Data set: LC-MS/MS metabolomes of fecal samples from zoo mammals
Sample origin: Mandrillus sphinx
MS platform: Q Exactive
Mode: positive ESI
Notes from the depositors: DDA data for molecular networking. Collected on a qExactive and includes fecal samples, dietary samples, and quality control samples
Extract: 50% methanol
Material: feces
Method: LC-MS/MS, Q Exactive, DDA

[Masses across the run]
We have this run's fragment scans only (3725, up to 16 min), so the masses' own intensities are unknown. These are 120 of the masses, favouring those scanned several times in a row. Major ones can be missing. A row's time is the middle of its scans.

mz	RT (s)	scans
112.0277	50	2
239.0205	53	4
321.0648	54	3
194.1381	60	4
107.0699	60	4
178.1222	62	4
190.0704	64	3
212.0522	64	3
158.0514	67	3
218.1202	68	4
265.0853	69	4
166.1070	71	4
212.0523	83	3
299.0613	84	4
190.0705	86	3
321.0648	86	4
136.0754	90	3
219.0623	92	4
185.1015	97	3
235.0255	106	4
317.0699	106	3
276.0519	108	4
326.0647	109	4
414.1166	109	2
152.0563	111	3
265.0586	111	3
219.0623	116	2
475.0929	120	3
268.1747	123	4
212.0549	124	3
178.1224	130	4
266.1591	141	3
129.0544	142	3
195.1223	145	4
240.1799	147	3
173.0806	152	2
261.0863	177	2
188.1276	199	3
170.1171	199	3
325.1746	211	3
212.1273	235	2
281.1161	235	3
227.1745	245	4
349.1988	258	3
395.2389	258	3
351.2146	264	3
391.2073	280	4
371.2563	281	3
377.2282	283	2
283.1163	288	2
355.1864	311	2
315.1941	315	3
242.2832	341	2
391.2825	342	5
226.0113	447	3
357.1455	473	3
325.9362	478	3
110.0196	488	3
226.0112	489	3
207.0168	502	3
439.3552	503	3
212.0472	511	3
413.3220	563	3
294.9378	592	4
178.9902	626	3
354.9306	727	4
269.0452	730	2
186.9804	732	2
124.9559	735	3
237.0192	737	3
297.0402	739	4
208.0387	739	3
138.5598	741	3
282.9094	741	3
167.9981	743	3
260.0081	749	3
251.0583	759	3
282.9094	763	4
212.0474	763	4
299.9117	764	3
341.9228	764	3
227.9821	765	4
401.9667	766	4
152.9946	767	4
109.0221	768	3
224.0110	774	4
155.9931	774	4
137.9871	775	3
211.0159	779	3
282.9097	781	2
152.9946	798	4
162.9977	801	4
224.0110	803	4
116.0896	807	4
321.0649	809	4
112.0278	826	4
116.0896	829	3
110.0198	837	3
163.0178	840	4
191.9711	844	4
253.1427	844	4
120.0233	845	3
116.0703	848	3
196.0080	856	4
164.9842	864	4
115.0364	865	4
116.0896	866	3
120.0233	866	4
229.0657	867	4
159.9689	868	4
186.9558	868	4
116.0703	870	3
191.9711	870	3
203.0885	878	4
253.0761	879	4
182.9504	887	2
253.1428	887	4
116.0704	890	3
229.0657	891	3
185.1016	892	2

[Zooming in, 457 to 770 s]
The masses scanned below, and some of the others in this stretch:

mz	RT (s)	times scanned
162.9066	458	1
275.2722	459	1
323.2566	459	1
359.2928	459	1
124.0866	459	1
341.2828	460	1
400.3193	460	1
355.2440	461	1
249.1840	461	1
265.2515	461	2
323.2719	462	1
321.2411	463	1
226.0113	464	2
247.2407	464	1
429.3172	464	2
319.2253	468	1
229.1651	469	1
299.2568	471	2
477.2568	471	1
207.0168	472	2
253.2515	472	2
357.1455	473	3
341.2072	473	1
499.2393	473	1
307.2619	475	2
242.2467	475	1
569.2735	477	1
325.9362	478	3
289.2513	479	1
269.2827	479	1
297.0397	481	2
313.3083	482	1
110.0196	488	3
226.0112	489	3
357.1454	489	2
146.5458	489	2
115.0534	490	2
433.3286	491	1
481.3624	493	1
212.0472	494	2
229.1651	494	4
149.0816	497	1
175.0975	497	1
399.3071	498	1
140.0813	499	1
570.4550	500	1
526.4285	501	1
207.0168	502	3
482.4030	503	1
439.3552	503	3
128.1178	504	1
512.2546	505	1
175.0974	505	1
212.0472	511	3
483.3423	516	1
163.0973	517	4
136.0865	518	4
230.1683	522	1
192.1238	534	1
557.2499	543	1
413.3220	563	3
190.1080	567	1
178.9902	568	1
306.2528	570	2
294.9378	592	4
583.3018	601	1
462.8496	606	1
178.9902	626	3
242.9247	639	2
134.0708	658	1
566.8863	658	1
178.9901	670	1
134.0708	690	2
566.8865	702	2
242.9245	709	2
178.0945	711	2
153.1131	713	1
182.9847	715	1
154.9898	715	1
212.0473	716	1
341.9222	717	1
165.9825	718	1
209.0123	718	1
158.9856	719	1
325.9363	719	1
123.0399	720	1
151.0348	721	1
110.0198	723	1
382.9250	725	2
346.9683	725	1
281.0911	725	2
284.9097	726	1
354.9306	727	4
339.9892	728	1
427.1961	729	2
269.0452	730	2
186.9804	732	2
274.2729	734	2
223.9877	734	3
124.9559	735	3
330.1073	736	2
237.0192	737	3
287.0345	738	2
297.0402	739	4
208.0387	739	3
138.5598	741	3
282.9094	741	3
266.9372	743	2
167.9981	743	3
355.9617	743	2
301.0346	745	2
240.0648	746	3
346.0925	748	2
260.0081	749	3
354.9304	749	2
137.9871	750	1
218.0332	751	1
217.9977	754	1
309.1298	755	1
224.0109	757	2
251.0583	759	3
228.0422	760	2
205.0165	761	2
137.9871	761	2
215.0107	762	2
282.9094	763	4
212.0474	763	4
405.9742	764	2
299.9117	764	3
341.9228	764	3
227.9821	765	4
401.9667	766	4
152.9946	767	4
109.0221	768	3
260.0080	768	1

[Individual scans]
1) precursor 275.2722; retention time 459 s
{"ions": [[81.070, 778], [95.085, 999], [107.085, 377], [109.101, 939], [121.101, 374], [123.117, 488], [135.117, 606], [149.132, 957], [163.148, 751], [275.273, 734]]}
Ion formula C20H35+; adduct and structure open.
Annotated peaks: 275.273 C20H35+ precursor | 163.148 C12H19+ | 149.132 C11H17+ | 135.117 C10H15+ | 123.117 C9H15+ | 121.101 C9H13+ | 109.101 C8H13+ | 107.085 C8H11+ | 95.085 C7H11+ | 81.070 C6H9+

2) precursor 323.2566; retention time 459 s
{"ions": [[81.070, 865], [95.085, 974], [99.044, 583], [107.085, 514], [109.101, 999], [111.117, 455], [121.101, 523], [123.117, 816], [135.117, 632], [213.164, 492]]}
Ion formula C20H35O3+; adduct and structure open.
Annotated peaks: 135.117 C10H15+ | 123.117 C9H15+ | 121.101 C9H13+ | 111.117 C8H15+ | 109.101 C8H13+ | 107.085 C8H11+ | 99.044 C5H7O2+ | 95.085 C7H11+ | 81.070 C6H9+

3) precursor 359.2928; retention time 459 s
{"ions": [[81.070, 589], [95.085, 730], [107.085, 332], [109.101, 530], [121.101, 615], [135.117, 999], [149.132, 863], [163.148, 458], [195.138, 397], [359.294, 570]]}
Ion formula C24H39O2+; adduct and structure open. Class: Steroids and steroid derivatives.
Annotated peaks: 359.294 C24H39O2+ precursor | 195.138 C12H19O2+ | 163.148 C12H19+ | 149.132 C11H17+ | 135.117 C10H15+ | 121.101 C9H13+ | 109.101 C8H13+ | 107.085 C8H11+ | 95.085 C7H11+ | 81.070 C6H9+

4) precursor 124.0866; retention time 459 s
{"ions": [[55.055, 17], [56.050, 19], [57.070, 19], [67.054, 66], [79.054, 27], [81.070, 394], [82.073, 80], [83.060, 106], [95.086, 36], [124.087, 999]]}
C6H10N3+; most likely C6H9N3 as [M+H]+. No structure assigned.

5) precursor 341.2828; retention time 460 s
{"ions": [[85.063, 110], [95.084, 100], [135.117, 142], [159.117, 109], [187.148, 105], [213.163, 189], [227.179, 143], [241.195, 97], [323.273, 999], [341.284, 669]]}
Ion formula C24H37O+; adduct and structure open. Class: Steroids and steroid derivatives.
Ranked candidates: 4% CC(CCC=O)C1CCC2C3CCC4CC(O)CCC4(C)C3=CCC12C as [M+H-H2O]+ | 3% CC(=O)CCCC1CCC2C3CC=C4CC(O)CCC4(C)C3CCC12C as [M+H-H2O]+ | 3% Lithocholic acid, CC(CCC(=O)O)C1CCC2C3CCC4CC(O)CCC4(C)C3CCC12C as [M+H-2H2O]+ | 90% none of these
Annotated peaks: 341.284 C24H37O+ precursor | 323.273 C24H35+ (loss of H2O) | 241.195 C18H25+ | 227.179 C17H23+ | 213.163 C16H21+ | 187.148 C14H19+ | 159.117 C12H15+ | 135.117 C10H15+

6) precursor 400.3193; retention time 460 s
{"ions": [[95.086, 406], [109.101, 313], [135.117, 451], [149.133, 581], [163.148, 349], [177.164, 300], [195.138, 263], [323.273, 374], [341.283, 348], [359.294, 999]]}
Ion formula C26H42NO2+; adduct and structure open. Class: Steroids and steroid derivatives.
Annotated peaks: 359.294 C24H39O2+ (loss of C2H3N) | 341.283 C24H37O+ (loss of C2H5NO) | 323.273 C24H35+ (loss of C2H7NO2) | 195.138 C12H19O2+ | 177.164 C13H21+ | 163.148 C12H19+ | 149.133 C11H17+ | 135.117 C10H15+ | 109.101 C8H13+ | 95.086 C7H11+

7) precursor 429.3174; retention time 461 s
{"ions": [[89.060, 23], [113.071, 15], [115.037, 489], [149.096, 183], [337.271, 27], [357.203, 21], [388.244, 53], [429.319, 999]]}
C22H46NaO6+; most likely C22H46O6 as [M+Na]+. No structure assigned.
Annotated peaks: 429.319 C22H46NaO6+ precursor | 337.271 C19H38NaO3+ (loss of C3H8O3) | 149.096 C10H13O+ | 115.037 C3H8NaO3+

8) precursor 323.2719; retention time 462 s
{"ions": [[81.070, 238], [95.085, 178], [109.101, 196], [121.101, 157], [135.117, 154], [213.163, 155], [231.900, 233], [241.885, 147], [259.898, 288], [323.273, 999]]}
Ion formula C24H35+; adduct and structure open. This scan alone may not settle the call.
Annotated peaks: 323.273 C24H35+ precursor | 213.163 C16H21+ | 135.117 C10H15+ | 121.101 C9H13+ | 109.101 C8H13+ | 95.085 C7H11+ | 81.070 C6H9+

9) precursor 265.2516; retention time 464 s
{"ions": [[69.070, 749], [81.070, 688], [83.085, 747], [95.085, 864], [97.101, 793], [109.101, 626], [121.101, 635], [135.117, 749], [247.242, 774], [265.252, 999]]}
[M+H-H2O]+ of FA 18:1, C18H34O2; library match, given at the level the spectrum supports. (fatty acid).
Annotated peaks: 265.252 C18H33O+ precursor | 247.242 C18H31+ (loss of H2O) | 135.117 C10H15+ | 121.101 C9H13+ | 109.101 C8H13+ | 97.101 C7H13+ | 95.085 C7H11+ | 83.085 C6H11+ | 81.070 C6H9+ | 69.070 C5H9+

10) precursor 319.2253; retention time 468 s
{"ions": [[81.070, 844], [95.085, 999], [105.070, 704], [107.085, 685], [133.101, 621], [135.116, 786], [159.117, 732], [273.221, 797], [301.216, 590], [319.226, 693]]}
Ion formula C20H31O3+; adduct and structure open.
Annotated peaks: 319.226 C20H31O3+ precursor | 301.216 C20H29O2+ (loss of H2O) | 273.221 C19H29O+ (loss of CH2O2) | 159.117 C12H15+ | 135.116 C10H15+ | 133.101 C10H13+ | 107.085 C8H11+ | 105.070 C8H9+ | 95.085 C7H11+ | 81.070 C6H9+

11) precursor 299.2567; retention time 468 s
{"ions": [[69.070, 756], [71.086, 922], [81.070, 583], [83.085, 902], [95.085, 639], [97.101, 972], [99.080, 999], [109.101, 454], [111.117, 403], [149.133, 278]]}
Ion formula C18H35O3+; adduct and structure open. Class: Fatty Acyls.
Annotated peaks: 149.133 C11H17+ | 111.117 C8H15+ | 109.101 C8H13+ | 99.080 C6H11O+ | 97.101 C7H13+ | 95.085 C7H11+ | 83.085 C6H11+ | 81.070 C6H9+ | 71.086 C5H11+ | 69.070 C5H9+

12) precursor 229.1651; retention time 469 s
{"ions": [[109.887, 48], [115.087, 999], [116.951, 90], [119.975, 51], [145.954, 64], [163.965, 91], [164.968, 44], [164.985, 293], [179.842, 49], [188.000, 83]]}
Ion formula C10H21N4O2+; adduct and structure open.
Annotated peaks: 115.087 C5H11N2O+

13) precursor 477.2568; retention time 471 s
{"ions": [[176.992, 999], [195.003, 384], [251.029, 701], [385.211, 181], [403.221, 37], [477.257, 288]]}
Tentatively the lipid LPG O-15:1 (C21H43O8P, [M+Na]+).
Annotated peaks: 477.257 C21H43NaO8P+ precursor | 385.211 C18H35NaO5P+ (loss of C3H8O3) | 251.029 C6H13NaO7P+ | 195.003 C3H9NaO6P+ | 176.992 C3H7NaO5P+

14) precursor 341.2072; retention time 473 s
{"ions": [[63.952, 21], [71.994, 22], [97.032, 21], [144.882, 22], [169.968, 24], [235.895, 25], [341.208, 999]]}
Best ion formula, uncertain: C20H30NaO3+. This scan alone may not settle the call.

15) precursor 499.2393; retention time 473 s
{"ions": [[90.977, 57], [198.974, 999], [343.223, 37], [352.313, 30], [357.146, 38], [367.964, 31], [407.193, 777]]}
Appears at about the same time as scan 13, and the two masses fit one molecule, C21H43O8P, as [M+Na]+ there and [M+2Na-H]+ here. Going by this scan only: Tentative formulas, best first: C25H36N2NaO7+, score 0.12.

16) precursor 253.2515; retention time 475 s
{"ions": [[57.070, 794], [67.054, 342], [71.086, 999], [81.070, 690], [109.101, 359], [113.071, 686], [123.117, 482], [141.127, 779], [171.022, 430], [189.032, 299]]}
Ion formula C17H33O+; adduct and structure open.
Annotated peaks: 141.127 C9H17O+ | 123.117 C9H15+ | 109.101 C8H13+ | 81.070 C6H9+ | 71.086 C5H11+ | 67.054 C5H7+ | 57.070 C4H9+

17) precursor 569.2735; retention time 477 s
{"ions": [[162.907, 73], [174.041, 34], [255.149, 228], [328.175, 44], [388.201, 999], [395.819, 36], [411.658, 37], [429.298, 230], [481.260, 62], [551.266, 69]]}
Best ion formula, uncertain: C33H37N4O5+. Another ion of the same compound would help confirm this.
Annotated peaks: 551.266 C33H35N4O4+ (loss of H2O) | 481.260 C30H33N4O2+ (loss of C3H4O3) | 388.201 C24H26N3O2+ | 255.149 C16H19N2O+

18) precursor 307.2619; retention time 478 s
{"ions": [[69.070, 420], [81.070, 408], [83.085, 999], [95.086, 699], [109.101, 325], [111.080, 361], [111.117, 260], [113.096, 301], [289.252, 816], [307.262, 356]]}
C20H35O2+; most likely C20H34O2 as [M+H]+. No structure assigned.
Annotated peaks: 307.262 C20H35O2+ precursor | 289.252 C20H33O+ (loss of H2O) | 113.096 C7H13O+ | 111.117 C8H15+ | 111.080 C7H11O+ | 109.101 C8H13+ | 95.086 C7H11+ | 83.085 C6H11+ | 81.070 C6H9+ | 69.070 C5H9+

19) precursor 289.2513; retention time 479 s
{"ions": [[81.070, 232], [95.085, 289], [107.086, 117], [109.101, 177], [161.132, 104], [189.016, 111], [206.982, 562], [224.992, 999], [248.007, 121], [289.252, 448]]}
Appears at about the same time as scan 18, and the two masses fit one molecule, C20H34O2, as [M+H]+ there and [M+H-H2O]+ here. That would make the ion C20H33O+.

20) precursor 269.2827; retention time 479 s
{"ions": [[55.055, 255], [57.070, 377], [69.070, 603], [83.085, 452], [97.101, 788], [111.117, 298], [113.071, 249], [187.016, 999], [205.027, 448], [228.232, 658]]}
By mass alone: 111.117 C8H15+, 97.101 C7H13+, 83.085 C6H11+, 69.070 C5H9+, 57.070 C4H9+, 55.055 C4H7+.

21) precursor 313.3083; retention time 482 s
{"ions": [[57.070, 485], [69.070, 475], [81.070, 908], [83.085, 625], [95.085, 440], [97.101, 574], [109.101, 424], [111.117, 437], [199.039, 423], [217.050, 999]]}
C20H41O2+; most likely C20H40O2 as [M+H]+. No structure assigned.
Annotated peaks: 111.117 C8H15+ | 109.101 C8H13+ | 97.101 C7H13+ | 95.085 C7H11+ | 83.085 C6H11+ | 81.070 C6H9+ | 69.070 C5H9+ | 57.070 C4H9+

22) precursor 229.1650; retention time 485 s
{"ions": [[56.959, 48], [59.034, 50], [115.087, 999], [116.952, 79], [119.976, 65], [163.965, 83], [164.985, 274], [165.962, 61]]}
Ion formula C10H21N4O2+; adduct and structure open.
Annotated peaks: 115.087 C5H11N2O+

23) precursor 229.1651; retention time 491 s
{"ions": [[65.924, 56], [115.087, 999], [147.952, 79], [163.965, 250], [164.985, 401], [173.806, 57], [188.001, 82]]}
Ion formula C10H21N4O2+; adduct and structure open.
Annotated peaks: 115.087 C5H11N2O+

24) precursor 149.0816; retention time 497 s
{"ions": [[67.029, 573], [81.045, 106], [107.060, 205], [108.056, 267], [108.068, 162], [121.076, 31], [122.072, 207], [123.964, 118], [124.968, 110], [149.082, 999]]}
Ion formula C7H9N4+; adduct and structure open.
Annotated peaks: 149.082 C7H9N4+ precursor | 122.072 C6H8N3+ (loss of HCN) | 108.068 C6H8N2+• | 108.056 C5H6N3+ (loss of C2H3N) | 107.060 C6H7N2+ (loss of CH2N2) | 81.045 C4H5N2+ (loss of C3H4N2) | 67.029 C3H3N2+ (loss of C4H6N2)

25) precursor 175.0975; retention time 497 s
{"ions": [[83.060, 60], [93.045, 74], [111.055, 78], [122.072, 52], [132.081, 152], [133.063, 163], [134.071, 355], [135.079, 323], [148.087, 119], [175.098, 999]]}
Ion formula C9H11N4+; adduct and structure open.
Annotated peaks: 175.098 C9H11N4+ precursor | 148.087 C8H10N3+ (loss of HCN) | 135.079 C7H9N3+• | 134.071 C7H8N3+ (loss of C2H3N) | 133.063 C7H7N3+• | 122.072 C6H8N3+ (loss of C3H3N) | 93.045 C5H5N2+ (loss of C4H6N2) | 83.060 C4H7N2+ (loss of C5H4N2)

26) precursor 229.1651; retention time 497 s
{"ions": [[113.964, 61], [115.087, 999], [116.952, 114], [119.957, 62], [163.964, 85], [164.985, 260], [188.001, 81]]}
Ion formula C10H21N4O2+; adduct and structure open.
Annotated peaks: 115.087 C5H11N2O+

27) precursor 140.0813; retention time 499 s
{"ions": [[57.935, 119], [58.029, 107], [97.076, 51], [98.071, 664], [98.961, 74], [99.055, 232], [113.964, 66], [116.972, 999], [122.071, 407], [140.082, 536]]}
C6H10N3O+; most likely C6H9N3O as [M+H]+. No structure assigned.
Annotated peaks: 140.082 C6H10N3O+ precursor | 122.071 C6H8N3+ (loss of H2O) | 99.055 C4H7N2O+ (loss of C2H3N) | 98.071 C4H8N3+ (loss of C2H2O) | 97.076 C5H9N2+ (loss of HNCO) | 58.029 C2H4NO+ (loss of C4H6N2)

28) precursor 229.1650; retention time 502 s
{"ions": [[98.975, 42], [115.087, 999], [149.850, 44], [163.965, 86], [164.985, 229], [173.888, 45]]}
Ion formula C10H21N4O2+; adduct and structure open.
Annotated peaks: 115.087 C5H11N2O+

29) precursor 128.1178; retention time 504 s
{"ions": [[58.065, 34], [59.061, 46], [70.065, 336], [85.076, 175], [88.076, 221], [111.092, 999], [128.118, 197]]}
Ion formula C6H14N3+; adduct and structure open.
Ranked candidates for C6H13N3 [M+H]+: 12% (2-methyl-1,4,5,6-tetrahydropyrimidin-6-yl)methanamine, CC1=NCCC(CN)N1 | 6% 3-(3-aminopropylamino)propanenitrile, N#CCCNCCCN | 82% none of these
Annotated peaks: 128.118 C6H14N3+ precursor | 111.092 C6H11N2+ (loss of NH3) | 85.076 C4H9N2+ (loss of C2H5N) | 70.065 C4H8N+ (loss of C2H6N2) | 59.061 C2H7N2+ (loss of C4H7N)

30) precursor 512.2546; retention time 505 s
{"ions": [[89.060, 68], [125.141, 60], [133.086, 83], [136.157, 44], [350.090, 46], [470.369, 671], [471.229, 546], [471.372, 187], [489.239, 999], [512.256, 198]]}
By mass alone: 133.086 C6H13O3+, 89.060 C4H9O2+.

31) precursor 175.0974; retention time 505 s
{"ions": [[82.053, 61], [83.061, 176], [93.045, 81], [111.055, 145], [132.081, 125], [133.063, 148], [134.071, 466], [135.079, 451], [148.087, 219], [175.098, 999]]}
Ion formula C9H11N4+; adduct and structure open.
Annotated peaks: 175.098 C9H11N4+ precursor | 148.087 C8H10N3+ (loss of HCN) | 135.079 C7H9N3+• | 134.071 C7H8N3+ (loss of C2H3N) | 133.063 C7H7N3+• | 93.045 C5H5N2+ (loss of C4H6N2) | 83.061 C4H7N2+ (loss of C5H4N2)

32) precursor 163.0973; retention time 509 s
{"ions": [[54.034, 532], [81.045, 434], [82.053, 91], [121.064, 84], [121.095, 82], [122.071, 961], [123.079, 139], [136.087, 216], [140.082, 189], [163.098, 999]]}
Ion formula C8H11N4+; adduct and structure open.
Annotated peaks: 163.098 C8H11N4+ precursor | 136.087 C7H10N3+ (loss of HCN) | 123.079 C6H9N3+• | 122.071 C6H8N3+ (loss of C2H3N) | 81.045 C4H5N2+ (loss of C4H6N2) | 54.034 C3H4N+

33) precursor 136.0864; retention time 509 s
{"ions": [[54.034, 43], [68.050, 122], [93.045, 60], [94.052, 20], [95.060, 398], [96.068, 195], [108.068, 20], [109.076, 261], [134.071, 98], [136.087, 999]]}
Ion formula C7H10N3+; adduct and structure open.
Annotated peaks: 136.087 C7H10N3+ precursor | 109.076 C6H9N2+ (loss of HCN) | 95.060 C5H7N2+ (loss of C2H3N) | 93.045 C5H5N2+ (loss of C2H5N) | 68.050 C4H6N+ (loss of C3H4N2) | 54.034 C3H4N+ (loss of C4H6N2)

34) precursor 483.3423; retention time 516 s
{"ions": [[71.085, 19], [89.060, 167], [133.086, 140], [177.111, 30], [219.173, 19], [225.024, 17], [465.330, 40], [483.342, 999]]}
By mass alone: 133.086 C6H13O3+, 89.060 C4H9O2+, 71.085 C5H11+.

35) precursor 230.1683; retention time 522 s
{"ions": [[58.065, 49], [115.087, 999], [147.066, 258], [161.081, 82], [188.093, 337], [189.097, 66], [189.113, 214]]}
Ion formula C10H21N4O2+; adduct and structure open. What was isolated is the M+1 isotope of that ion.

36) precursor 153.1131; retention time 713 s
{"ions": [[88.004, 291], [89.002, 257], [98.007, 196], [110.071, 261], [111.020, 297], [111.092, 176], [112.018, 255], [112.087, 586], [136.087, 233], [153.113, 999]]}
Best ion formula, uncertain: C7H13N4+.

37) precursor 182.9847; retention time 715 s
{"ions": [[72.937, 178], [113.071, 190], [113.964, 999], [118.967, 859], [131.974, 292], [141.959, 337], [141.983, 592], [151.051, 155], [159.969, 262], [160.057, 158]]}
Likely inorganic or metal-containing ion.

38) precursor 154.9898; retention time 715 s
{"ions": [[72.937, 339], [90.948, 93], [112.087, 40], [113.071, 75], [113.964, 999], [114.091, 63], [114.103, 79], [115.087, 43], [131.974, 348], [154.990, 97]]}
Likely inorganic or metal-containing ion.

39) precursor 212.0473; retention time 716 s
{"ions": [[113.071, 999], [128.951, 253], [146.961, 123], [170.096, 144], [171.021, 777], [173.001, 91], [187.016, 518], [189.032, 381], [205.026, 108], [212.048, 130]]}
Reads as iron adduct ion (FeC7H14N3O+).

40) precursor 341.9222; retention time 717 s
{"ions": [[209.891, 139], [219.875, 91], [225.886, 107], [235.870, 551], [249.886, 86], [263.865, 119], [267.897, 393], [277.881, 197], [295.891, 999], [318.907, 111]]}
Likely inorganic or metal-containing ion.

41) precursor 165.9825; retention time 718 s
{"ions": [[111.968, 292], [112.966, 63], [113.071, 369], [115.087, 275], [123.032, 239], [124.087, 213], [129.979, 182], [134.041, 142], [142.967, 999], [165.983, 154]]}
Likely inorganic or metal-containing ion. This scan alone may not settle the call.

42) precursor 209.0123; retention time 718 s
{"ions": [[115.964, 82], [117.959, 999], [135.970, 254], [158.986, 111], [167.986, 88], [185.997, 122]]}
Likely inorganic or metal-containing ion.

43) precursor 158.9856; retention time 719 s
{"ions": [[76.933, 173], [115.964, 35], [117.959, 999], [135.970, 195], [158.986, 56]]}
Likely inorganic or metal-containing ion.

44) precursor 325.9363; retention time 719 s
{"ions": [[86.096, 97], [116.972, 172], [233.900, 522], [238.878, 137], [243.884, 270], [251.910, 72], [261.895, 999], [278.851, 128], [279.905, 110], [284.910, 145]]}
Likely inorganic or metal-containing ion.

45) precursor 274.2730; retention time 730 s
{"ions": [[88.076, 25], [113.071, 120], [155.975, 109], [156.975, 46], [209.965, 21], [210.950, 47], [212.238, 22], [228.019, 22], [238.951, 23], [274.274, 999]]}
Ion formula C16H36NO2+; adduct and structure open.

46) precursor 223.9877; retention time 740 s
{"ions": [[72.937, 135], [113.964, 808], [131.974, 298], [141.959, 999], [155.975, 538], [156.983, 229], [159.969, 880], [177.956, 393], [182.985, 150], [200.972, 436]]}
Likely inorganic or metal-containing ion.

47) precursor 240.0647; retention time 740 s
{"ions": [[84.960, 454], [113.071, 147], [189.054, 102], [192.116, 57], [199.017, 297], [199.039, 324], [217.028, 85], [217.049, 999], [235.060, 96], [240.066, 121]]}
Reads as calcium adduct ion (CaC8H14N3O3+).

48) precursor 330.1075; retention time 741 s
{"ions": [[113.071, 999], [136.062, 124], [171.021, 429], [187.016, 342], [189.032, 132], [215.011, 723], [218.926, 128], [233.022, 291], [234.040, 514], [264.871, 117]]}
By mass alone: 136.062 C5H6N5+, 113.071 C5H9N2O+.

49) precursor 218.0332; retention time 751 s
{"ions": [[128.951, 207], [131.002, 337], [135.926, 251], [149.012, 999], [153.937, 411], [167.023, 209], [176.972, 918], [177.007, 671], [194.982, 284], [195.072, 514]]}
No confident match or formula.

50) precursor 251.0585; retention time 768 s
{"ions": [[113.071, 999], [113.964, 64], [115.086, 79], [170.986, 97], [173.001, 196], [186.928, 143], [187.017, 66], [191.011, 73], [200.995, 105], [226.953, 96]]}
By mass alone: 113.071 C5H9N2O+.

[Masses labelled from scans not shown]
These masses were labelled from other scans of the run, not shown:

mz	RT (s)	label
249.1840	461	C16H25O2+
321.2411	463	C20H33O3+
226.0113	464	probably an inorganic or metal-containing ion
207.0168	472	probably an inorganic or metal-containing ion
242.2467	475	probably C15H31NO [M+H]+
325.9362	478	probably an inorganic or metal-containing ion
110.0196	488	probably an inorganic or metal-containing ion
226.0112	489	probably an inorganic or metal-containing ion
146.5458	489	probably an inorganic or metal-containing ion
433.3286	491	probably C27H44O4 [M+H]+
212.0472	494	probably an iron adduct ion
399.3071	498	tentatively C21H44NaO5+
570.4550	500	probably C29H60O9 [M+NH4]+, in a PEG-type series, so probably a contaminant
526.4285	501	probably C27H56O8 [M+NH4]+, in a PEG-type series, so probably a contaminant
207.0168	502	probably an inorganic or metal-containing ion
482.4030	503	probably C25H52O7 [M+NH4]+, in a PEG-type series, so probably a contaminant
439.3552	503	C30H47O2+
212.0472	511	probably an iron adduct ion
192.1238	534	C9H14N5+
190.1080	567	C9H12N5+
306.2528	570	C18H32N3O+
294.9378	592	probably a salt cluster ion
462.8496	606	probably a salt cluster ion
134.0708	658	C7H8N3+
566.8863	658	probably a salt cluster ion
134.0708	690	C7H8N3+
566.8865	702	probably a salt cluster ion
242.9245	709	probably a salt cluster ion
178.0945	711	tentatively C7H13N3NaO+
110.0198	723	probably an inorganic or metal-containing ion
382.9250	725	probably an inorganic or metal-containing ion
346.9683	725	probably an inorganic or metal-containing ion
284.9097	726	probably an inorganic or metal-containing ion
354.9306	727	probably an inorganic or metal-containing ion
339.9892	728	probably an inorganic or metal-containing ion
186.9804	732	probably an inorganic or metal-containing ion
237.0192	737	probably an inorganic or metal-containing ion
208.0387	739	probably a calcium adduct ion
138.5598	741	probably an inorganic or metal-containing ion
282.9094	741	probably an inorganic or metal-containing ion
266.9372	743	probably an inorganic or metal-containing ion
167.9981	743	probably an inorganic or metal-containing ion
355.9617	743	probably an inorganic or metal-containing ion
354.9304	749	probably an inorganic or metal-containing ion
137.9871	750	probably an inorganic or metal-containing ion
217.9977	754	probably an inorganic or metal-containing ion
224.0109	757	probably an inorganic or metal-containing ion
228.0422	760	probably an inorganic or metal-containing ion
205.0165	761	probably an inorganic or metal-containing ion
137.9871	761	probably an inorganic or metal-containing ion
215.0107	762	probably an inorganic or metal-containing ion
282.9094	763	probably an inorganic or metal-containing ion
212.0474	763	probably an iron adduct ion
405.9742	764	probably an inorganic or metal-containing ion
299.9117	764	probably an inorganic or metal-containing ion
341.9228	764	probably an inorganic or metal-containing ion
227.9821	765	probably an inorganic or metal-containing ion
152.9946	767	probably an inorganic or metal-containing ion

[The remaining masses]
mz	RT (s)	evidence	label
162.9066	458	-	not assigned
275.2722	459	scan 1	C20H35+
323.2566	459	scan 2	C20H35O3+
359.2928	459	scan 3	C24H39O2+
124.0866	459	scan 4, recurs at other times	probably C6H9N3 [M+H]+ (perhaps background, or a peak's tail)
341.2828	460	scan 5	C24H37O+
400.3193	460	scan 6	C26H42NO2+
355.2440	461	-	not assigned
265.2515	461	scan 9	putatively FA 18:1, C18H34O2 [M+H-H2O]+
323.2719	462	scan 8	probably C24H35+
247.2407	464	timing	probably [M+H-2H2O]+ of the molecule that gives 265.2515 (putatively FA 18:1)
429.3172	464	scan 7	probably C22H46O6 [M+Na]+
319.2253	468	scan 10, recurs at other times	C20H31O3+ (perhaps background, or a peak's tail)
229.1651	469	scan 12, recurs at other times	C10H21N4O2+ (perhaps background, or a peak's tail)
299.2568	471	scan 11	C18H35O3+
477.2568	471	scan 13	tentatively LPG O-15:1, C21H43O8P [M+Na]+
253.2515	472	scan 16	C17H33O+
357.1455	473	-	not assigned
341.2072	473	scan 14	tentatively C20H30NaO3+
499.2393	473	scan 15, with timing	probably [M+2Na-H]+ of the molecule that gives 477.2568 (tentatively LPG O-15:1)
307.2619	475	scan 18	probably C20H34O2 [M+H]+
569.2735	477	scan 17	tentatively C33H37N4O5+
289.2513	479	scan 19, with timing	probably [M+H-H2O]+ of the molecule that gives 307.2619 (C20H34O2)
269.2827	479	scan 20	not assigned
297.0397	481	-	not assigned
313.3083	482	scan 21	probably C20H40O2 [M+H]+
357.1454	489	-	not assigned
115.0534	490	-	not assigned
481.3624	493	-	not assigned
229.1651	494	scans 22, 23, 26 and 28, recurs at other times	C10H21N4O2+ (perhaps background, or a peak's tail)
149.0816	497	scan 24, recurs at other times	C7H9N4+ (perhaps background, or a peak's tail)
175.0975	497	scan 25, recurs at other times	C9H11N4+ (perhaps background, or a peak's tail)
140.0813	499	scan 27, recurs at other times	probably C6H9N3O [M+H]+ (perhaps background, or a peak's tail)
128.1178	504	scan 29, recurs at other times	C6H14N3+ (perhaps background, or a peak's tail)
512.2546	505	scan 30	not assigned
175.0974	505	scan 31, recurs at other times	C9H11N4+ (perhaps background, or a peak's tail)
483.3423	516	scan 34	not assigned
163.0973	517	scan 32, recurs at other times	C8H11N4+ (perhaps background, or a peak's tail)
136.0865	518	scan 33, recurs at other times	C7H10N3+ (perhaps background, or a peak's tail)
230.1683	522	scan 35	perhaps an isotope peak of C10H21N4O2+
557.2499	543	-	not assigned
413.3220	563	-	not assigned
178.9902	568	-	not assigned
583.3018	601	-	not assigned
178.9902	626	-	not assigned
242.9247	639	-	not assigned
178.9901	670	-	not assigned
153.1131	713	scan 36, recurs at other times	tentatively C7H13N4+ (perhaps background, or a peak's tail)
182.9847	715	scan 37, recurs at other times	probably an inorganic or metal-containing ion (perhaps background, or a peak's tail)
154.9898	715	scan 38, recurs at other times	probably an inorganic or metal-containing ion (perhaps background, or a peak's tail)
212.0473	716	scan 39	probably an iron adduct ion
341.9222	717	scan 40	probably an inorganic or metal-containing ion
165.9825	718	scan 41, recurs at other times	probably an inorganic or metal-containing ion (perhaps background, or a peak's tail)
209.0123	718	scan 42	probably an inorganic or metal-containing ion
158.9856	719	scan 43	probably an inorganic or metal-containing ion
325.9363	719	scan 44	probably an inorganic or metal-containing ion
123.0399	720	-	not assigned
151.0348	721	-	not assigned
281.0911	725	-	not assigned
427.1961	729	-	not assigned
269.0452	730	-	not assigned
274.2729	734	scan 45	probably C16H36NO2+
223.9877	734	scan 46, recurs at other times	probably an inorganic or metal-containing ion (perhaps background, or a peak's tail)
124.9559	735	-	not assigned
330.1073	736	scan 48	not assigned
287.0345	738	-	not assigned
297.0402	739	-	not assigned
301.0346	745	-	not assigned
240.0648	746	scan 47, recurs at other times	probably a calcium adduct ion (perhaps background, or a peak's tail)
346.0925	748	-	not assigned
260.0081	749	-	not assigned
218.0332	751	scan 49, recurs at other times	not assigned (perhaps background, or a peak's tail)
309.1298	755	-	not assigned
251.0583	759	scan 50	not assigned
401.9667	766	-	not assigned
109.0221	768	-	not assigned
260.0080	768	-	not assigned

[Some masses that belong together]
- At 461 s, 2 masses probably come from one molecule, putatively FA 18:1 (C18H34O2): 265.2515 [M+H-H2O]+ and 247.2407 [M+H-2H2O]+.
- At 471 s, 2 masses probably come from one molecule, tentatively LPG O-15:1 (C21H43O8P): 477.2568 [M+Na]+ and 499.2393 [M+2Na-H]+.
- At 475 s, 2 masses probably come from one molecule, C20H34O2: 307.2619 [M+H]+ and 289.2513 [M+H-H2O]+.